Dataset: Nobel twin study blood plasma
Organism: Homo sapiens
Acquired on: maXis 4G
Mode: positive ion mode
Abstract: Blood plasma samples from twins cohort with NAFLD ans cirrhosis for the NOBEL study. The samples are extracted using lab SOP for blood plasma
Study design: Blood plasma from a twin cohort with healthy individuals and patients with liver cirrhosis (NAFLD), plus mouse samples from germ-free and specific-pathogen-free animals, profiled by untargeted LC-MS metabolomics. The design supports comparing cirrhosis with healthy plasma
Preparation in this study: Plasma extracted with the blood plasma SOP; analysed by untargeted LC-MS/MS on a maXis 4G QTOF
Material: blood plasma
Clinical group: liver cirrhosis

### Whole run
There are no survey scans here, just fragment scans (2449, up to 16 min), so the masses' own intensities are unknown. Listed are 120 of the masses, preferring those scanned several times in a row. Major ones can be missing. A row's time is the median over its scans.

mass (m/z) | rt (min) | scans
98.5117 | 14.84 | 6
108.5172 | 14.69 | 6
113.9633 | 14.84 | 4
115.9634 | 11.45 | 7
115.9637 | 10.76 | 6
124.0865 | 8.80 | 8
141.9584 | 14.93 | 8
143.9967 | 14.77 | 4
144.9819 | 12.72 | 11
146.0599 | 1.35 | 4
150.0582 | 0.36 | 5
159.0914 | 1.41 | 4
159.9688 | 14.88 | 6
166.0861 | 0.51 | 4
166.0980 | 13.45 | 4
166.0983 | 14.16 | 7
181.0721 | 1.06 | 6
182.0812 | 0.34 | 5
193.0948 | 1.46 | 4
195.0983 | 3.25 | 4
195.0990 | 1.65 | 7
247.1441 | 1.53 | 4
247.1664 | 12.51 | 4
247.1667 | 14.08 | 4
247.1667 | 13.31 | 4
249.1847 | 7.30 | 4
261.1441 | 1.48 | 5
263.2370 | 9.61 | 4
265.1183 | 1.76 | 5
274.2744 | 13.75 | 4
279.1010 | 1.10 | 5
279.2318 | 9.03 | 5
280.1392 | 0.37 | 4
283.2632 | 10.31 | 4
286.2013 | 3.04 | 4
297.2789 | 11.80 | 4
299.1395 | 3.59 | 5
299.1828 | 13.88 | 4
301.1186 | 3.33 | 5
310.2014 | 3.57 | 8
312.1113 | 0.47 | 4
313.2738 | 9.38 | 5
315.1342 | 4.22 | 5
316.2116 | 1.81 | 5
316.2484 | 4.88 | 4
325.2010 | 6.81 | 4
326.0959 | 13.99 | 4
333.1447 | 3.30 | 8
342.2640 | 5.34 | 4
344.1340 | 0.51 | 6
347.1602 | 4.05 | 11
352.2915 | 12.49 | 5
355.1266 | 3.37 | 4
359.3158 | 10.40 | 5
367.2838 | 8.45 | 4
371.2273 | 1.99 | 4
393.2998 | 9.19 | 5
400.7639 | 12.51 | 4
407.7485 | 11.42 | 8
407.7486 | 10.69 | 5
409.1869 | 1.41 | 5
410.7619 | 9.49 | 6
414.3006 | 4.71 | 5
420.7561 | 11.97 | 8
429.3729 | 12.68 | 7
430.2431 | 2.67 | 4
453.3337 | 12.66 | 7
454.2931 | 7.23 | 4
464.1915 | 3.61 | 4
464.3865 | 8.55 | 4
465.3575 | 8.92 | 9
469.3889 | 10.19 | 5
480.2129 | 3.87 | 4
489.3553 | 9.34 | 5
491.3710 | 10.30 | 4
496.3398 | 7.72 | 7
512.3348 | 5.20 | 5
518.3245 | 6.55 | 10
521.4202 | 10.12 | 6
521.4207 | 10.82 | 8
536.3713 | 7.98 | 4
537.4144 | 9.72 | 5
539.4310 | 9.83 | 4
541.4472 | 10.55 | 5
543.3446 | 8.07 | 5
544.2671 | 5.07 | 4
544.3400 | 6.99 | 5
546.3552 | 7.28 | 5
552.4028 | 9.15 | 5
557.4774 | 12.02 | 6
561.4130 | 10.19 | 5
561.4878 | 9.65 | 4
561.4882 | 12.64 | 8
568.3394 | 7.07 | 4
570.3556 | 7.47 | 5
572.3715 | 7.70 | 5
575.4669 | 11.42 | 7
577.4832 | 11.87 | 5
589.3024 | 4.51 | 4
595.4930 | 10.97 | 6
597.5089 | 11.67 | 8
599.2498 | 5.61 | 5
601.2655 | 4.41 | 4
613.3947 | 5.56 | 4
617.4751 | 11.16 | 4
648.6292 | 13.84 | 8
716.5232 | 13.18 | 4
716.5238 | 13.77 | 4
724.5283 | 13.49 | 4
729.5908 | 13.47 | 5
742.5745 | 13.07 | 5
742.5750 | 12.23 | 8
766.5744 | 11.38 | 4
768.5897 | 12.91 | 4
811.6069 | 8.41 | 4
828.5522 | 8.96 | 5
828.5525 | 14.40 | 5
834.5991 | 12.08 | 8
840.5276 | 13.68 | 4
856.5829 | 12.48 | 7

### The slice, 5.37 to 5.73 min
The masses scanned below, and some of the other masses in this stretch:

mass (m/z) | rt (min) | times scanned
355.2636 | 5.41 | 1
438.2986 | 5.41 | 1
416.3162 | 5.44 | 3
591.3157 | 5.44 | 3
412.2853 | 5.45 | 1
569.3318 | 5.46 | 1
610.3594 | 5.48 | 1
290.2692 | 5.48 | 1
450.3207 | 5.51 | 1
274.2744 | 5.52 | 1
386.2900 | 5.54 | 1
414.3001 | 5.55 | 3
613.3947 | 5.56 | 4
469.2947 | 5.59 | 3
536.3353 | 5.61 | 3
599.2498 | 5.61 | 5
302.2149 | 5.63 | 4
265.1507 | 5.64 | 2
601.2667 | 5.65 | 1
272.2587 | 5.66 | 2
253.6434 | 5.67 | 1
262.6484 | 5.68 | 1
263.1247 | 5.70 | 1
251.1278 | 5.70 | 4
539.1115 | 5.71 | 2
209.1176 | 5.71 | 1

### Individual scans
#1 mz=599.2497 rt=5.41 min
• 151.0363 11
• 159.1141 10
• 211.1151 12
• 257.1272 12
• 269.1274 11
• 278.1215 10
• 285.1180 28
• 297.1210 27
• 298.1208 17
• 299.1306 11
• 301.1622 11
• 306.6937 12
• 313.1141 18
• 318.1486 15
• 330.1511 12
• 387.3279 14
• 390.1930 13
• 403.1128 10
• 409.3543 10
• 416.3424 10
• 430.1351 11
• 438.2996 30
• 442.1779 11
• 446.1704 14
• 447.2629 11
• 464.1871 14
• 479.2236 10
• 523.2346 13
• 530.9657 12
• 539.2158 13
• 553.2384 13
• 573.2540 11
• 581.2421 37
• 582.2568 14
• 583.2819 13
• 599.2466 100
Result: Tentative composition C33H35N4O7+. A better scan would help confirm this.

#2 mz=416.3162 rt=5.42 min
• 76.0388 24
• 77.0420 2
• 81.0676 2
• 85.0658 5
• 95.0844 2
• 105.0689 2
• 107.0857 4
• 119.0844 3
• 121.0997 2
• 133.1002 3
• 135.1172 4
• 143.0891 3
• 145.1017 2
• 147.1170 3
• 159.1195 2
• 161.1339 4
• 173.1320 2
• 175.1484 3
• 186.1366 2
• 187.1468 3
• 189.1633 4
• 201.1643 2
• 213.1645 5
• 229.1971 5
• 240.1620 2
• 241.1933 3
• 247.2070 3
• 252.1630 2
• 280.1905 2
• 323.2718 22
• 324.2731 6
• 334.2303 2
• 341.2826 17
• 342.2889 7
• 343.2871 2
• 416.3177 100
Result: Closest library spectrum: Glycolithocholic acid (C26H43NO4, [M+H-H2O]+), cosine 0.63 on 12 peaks; too weak to name it. Ranked ion formulas (unconfirmed): C26H42NO3+ 0.57. Assuming C26H42NO3+: fragment formulas: 341.2826 C24H37O+, 323.2718 C24H35+, 280.1905 C16H26NO3+, 189.1633 C14H21+, 187.1468 C14H19+, 175.1484 C13H19+, 173.1320 C13H17+, 147.1170 C11H15+, 145.1017 C11H13+, 135.1172 C10H15+, 133.1002 C10H13+, 119.0844 C9H11+, 107.0857 C8H11+, 105.0689 C8H9+, 95.0844 C7H11+, 76.0388 C2H6NO2+. Mass differences fit C2H5NO2 to 341.2826.

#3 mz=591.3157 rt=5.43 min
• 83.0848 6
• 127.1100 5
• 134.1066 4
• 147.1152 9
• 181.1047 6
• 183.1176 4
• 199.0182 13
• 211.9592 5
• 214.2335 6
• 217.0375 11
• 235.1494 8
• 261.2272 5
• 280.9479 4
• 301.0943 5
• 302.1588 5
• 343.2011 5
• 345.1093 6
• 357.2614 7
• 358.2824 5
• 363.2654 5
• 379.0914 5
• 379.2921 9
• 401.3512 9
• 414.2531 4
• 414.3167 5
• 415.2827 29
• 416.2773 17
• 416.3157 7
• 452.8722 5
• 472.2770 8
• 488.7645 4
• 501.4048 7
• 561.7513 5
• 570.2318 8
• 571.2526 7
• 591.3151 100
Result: The ion is C30H48NaO10+. A better scan would help confirm this.

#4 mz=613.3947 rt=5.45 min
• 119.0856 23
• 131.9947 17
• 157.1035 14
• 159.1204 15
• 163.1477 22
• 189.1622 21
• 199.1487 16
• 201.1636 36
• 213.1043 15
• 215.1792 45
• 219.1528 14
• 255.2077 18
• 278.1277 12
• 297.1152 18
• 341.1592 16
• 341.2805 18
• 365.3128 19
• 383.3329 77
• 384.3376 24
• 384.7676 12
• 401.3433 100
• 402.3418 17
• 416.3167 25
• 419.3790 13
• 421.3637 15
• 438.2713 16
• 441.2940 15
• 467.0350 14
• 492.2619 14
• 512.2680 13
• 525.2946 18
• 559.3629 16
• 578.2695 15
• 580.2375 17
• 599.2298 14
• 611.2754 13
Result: The ion is C33H57O10+. A better scan would help confirm this.

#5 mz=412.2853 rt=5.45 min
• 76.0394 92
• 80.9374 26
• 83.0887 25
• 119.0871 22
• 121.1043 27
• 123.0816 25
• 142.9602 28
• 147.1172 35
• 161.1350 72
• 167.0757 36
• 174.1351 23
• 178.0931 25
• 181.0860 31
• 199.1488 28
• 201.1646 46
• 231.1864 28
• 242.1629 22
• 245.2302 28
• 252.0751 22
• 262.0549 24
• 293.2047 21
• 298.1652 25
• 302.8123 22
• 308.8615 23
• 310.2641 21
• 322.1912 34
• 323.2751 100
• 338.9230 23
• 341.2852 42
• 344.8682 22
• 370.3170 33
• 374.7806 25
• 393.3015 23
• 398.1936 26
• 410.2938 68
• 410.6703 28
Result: Tentative composition C26H38NO3+. A better scan would help confirm this. Some main peaks are unassigned, so the spectrum may be mixed.

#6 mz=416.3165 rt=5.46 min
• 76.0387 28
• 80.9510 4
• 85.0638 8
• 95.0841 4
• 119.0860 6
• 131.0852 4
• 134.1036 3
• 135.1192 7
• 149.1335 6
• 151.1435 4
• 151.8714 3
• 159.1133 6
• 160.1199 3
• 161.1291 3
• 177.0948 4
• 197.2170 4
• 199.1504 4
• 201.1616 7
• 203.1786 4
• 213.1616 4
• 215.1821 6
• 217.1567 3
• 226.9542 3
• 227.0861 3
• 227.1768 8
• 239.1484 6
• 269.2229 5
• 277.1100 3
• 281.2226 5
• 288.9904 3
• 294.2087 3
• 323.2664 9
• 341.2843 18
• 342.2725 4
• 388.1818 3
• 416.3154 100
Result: The ion is C26H42NO3+.

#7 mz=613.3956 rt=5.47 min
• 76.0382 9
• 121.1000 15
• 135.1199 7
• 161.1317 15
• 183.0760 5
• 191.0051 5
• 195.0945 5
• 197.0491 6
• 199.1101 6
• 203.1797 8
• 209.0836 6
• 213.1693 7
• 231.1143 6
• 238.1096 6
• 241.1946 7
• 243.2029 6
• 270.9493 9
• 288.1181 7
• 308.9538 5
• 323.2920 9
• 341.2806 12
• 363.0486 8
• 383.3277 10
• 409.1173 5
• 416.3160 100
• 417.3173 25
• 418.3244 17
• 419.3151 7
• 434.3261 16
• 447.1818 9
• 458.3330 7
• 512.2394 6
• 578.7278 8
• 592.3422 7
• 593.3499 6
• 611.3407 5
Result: Tentative composition C33H57O10+. A better scan would help confirm this.

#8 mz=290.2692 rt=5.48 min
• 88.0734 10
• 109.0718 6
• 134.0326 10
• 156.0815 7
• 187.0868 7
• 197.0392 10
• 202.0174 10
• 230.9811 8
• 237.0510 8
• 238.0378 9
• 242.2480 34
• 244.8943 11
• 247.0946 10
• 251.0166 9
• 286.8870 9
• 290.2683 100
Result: Tentative composition C16H36NO3+.

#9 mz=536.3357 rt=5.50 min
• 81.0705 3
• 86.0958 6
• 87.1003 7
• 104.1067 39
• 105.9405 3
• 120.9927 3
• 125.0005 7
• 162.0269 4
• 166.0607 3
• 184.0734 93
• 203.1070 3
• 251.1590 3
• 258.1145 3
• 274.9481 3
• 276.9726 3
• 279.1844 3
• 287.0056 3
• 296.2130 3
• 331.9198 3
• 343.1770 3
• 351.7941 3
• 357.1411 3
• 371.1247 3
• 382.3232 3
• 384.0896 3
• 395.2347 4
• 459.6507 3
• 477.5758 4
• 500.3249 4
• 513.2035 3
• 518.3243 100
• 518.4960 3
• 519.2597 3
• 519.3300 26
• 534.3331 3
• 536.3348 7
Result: C26H51NO8P+; most likely C26H50NO8P as [M+H]+. No structure assigned. Class: Glycerophospholipids.
Peaks: 86.0958 C5H12N+; 104.1067 C5H14NO+; 184.0734 C5H15NO4P+; 518.3243 C26H49NO7P+ (H2O lost)

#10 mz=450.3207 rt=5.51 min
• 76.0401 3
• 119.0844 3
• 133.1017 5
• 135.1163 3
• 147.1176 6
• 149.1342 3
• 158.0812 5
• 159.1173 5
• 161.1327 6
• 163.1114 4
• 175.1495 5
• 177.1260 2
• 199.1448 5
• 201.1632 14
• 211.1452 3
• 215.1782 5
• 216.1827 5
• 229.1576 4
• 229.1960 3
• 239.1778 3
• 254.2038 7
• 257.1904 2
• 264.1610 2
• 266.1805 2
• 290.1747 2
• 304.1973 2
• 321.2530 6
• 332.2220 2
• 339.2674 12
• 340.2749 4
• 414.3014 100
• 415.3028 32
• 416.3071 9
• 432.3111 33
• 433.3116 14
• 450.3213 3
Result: C26H43NO5, seen as [M+H]+. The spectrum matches Glycoursodeoxycholic acid, CC(CCC(=O)NCC(=O)O)C1CCC2C3C(O)CC4CC(O)CCC4(C)C3CCC12C (MSI level 2). Compound class: Lipids and lipid-like molecules > Steroids and steroid derivatives.
Peaks: 135.1163 C10H15+; 158.0812 C7H12NO3+ (piece *C(C)CCC(=O)NCC(=O)O); 161.1327 C12H17+; 163.1114 C11H15O+; 177.1260 C12H17O+; 201.1632 C15H21+; 215.1782 C16H23+; 229.1576 C16H21O+; 239.1778 C18H23+; 339.2674 C24H35O+; 432.3111 C26H42NO4+ (H2O lost); 450.3213 precursor

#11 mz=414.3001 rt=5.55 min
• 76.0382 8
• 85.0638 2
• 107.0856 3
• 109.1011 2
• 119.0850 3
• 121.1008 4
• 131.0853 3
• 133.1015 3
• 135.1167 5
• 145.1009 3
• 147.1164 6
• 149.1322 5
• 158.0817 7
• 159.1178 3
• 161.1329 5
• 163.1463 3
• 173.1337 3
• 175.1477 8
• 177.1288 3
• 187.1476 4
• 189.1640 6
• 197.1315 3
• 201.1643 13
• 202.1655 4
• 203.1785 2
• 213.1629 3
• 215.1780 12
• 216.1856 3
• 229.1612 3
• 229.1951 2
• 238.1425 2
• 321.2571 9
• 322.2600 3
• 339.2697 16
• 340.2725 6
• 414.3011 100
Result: Comes out with scan 10, and together they fit one molecule, C26H43NO5, as [M+H]+ there and [M+H-2H2O]+ here. The ion is then C26H40NO3+.
Peaks: 76.0382 C2H6NO2+; 85.0638 C5H9O+; 107.0856 C8H11+; 109.1011 C8H13+; 119.0850 C9H11+; 121.1008 C9H13+; 131.0853 C10H11+; 133.1015 C10H13+; 135.1167 C10H15+; 145.1009 C11H13+; 147.1164 C11H15+; 149.1322 C11H17+; 158.0817 C7H12NO3+; 161.1329 C12H17+; 175.1477 C13H19+; 187.1476 C14H19+; 189.1640 C14H21+; 197.1315 C15H17+; 203.1785 C15H23+; 213.1629 C16H21+; 215.1780 C16H23+; 229.1951 C17H25+; 238.1425 C13H20NO3+; 321.2571 C24H33+ (C2H7NO3 lost); 414.3011 precursor

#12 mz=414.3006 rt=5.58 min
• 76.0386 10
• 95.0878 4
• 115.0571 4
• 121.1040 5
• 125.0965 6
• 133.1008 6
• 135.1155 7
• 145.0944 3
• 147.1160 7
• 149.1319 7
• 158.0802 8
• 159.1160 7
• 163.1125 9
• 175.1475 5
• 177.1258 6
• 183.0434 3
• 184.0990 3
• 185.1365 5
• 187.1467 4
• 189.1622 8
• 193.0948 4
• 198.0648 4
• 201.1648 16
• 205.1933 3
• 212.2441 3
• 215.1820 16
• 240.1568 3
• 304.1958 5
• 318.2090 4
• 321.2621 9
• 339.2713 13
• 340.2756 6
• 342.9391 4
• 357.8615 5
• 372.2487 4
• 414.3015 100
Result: Comes out with scan 10, and together they fit one molecule, C26H43NO5, as [M+H]+ there and [M+H-2H2O]+ here. The ion is then C26H40NO3+.

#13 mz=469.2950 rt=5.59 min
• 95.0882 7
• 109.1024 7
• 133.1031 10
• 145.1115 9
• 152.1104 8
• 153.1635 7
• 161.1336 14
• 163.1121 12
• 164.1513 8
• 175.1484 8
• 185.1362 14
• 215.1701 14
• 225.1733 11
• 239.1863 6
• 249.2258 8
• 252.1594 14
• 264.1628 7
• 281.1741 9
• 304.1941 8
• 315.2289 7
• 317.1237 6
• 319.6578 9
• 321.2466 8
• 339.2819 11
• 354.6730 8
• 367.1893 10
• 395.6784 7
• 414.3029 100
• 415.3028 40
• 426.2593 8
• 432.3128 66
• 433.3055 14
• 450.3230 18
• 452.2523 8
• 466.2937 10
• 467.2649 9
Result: Tentative composition C29H41O5+. Some main peaks are unassigned, so the spectrum may be mixed.

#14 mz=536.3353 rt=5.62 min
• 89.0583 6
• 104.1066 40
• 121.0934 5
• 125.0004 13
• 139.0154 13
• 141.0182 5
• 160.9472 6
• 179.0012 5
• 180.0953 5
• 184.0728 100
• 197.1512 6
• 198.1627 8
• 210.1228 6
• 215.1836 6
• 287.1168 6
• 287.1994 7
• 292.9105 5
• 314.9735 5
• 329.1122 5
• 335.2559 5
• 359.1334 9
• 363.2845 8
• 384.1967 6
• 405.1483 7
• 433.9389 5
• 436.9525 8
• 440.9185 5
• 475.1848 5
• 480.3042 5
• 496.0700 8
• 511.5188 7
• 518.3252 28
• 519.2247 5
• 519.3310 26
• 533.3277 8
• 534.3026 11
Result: C26H51NO8P+; most likely C26H50NO8P as [M+H]+. No structure assigned. Class: Glycerophospholipids.
Peaks: 104.1066 C5H14NO+; 125.0004 C2H6O4P+; 139.0154 C3H8O4P+; 141.0182 C6H5O4+; 184.0728 C5H15NO4P+; 287.1994 C19H27O2+

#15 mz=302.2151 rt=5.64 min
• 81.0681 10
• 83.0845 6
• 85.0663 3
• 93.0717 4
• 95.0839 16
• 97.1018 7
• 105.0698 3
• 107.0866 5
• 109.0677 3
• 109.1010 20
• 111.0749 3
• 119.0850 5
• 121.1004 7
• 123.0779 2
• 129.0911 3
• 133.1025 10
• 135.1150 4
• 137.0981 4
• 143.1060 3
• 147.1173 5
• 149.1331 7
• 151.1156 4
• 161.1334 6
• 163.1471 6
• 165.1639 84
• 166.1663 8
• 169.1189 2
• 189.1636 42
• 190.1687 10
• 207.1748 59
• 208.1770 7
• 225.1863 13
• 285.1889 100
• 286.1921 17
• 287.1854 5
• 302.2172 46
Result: The ion is C16H32NO2S+. Class: Fatty Acyls.
Peaks: 83.0845 C6H11+; 97.1018 C7H13+; 109.1010 C8H13+; 119.0850 C9H11+; 121.1004 C9H13+; 147.1173 C11H15+; 163.1471 C12H19+; 165.1639 C12H21+; 189.1636 C14H21+; 207.1748 C14H23O+; 302.2172 precursor

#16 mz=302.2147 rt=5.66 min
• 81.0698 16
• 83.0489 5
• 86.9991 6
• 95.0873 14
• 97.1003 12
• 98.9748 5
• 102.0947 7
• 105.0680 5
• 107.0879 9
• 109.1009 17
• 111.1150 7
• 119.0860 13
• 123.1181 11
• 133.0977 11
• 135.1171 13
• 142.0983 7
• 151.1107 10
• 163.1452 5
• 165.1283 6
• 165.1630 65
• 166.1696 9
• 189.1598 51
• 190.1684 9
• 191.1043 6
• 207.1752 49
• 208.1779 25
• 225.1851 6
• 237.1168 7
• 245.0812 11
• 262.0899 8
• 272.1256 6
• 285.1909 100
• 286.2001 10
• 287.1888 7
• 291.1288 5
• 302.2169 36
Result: Tentative composition C16H32NO2S+. A better scan would help confirm this.

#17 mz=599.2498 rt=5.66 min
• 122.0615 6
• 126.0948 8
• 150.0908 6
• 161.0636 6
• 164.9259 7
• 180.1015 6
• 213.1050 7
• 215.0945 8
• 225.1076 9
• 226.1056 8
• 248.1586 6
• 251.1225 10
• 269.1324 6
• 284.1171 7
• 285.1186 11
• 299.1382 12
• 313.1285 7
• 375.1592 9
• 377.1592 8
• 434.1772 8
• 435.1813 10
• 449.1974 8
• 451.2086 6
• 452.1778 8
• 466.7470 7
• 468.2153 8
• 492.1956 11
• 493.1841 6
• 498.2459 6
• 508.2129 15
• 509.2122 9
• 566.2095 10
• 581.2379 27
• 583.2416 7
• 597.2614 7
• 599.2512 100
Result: Tentative composition C33H35N4O7+.
Peaks: 150.0908 C9H12NO+; 180.1015 C10H14NO2+; 215.0945 C13H13NO2+•; 225.1076 C7H17N2O6+; 226.1056 C9H14N4O3+•; 251.1225 C9H19N2O6+; 269.1324 C21H17+; 284.1171 C19H14N3+; 285.1186 C11H17N4O5+; 299.1382 C17H19N2O3+; 313.1285 C16H17N4O3+; 435.1813 C27H23N4O2+; 451.2086 C25H29N3O5+•; 468.2153 C30H30NO4+; 493.1841 C26H27N3O7+•; 581.2379 C33H33N4O6+ (H2O lost); 599.2512 precursor

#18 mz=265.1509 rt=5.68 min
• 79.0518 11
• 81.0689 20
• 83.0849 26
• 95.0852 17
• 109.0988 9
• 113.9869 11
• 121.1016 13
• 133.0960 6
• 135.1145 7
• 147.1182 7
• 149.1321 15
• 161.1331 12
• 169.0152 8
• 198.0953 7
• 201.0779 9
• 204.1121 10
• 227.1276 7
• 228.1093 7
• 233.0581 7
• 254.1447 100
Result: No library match. No confident formula. Fragments with one fitting formula: 95.0852 C7H11+, 83.0849 C6H11+.

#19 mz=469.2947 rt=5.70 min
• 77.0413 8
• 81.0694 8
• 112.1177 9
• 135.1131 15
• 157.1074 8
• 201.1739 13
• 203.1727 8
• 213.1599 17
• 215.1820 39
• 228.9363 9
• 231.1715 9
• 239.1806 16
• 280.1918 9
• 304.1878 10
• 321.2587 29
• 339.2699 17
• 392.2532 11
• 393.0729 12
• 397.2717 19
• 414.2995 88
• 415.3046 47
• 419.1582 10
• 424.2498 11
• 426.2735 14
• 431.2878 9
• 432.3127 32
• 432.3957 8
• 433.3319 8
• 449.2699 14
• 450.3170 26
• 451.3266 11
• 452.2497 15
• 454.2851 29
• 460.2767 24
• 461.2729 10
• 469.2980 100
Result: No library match. No confident formula. Fragments with one fitting formula: 81.0694 C6H9+.

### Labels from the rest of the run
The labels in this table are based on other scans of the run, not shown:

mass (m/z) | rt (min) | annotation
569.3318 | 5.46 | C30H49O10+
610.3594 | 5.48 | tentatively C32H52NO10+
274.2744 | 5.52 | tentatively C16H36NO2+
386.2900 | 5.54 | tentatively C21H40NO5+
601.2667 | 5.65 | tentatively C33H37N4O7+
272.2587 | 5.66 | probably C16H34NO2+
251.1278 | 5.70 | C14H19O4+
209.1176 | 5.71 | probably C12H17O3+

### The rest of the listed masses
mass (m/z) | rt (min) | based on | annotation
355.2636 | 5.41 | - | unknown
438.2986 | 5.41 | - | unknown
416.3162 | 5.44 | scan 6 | probably C26H42NO3+
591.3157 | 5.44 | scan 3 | probably C30H48NaO10+
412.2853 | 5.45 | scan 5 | tentatively C26H38NO3+ (the spectrum may be mixed)
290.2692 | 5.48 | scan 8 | tentatively C16H36NO3+
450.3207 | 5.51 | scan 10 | putatively Glycoursodeoxycholic acid, C26H43NO5 [M+H]+
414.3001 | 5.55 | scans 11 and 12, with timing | probably [M+H-2H2O]+ of the molecule that gives 450.3207 (putatively Glycoursodeoxycholic acid)
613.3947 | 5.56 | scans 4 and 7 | probably C33H57O10+
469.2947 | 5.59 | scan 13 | tentatively C29H41O5+ (the spectrum may be mixed)
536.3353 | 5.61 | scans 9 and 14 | probably C26H50NO8P [M+H]+
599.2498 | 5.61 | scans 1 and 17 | tentatively C33H35N4O7+
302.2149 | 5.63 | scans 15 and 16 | C16H32NO2S+
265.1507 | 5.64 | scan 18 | unknown
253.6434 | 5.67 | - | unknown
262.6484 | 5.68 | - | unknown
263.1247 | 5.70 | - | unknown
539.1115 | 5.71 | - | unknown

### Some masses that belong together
- At 5.51 min, 2 masses probably come from one molecule, putatively Glycoursodeoxycholic acid (C26H43NO5): 450.3207 [M+H]+ and 414.3001 [M+H-2H2O]+.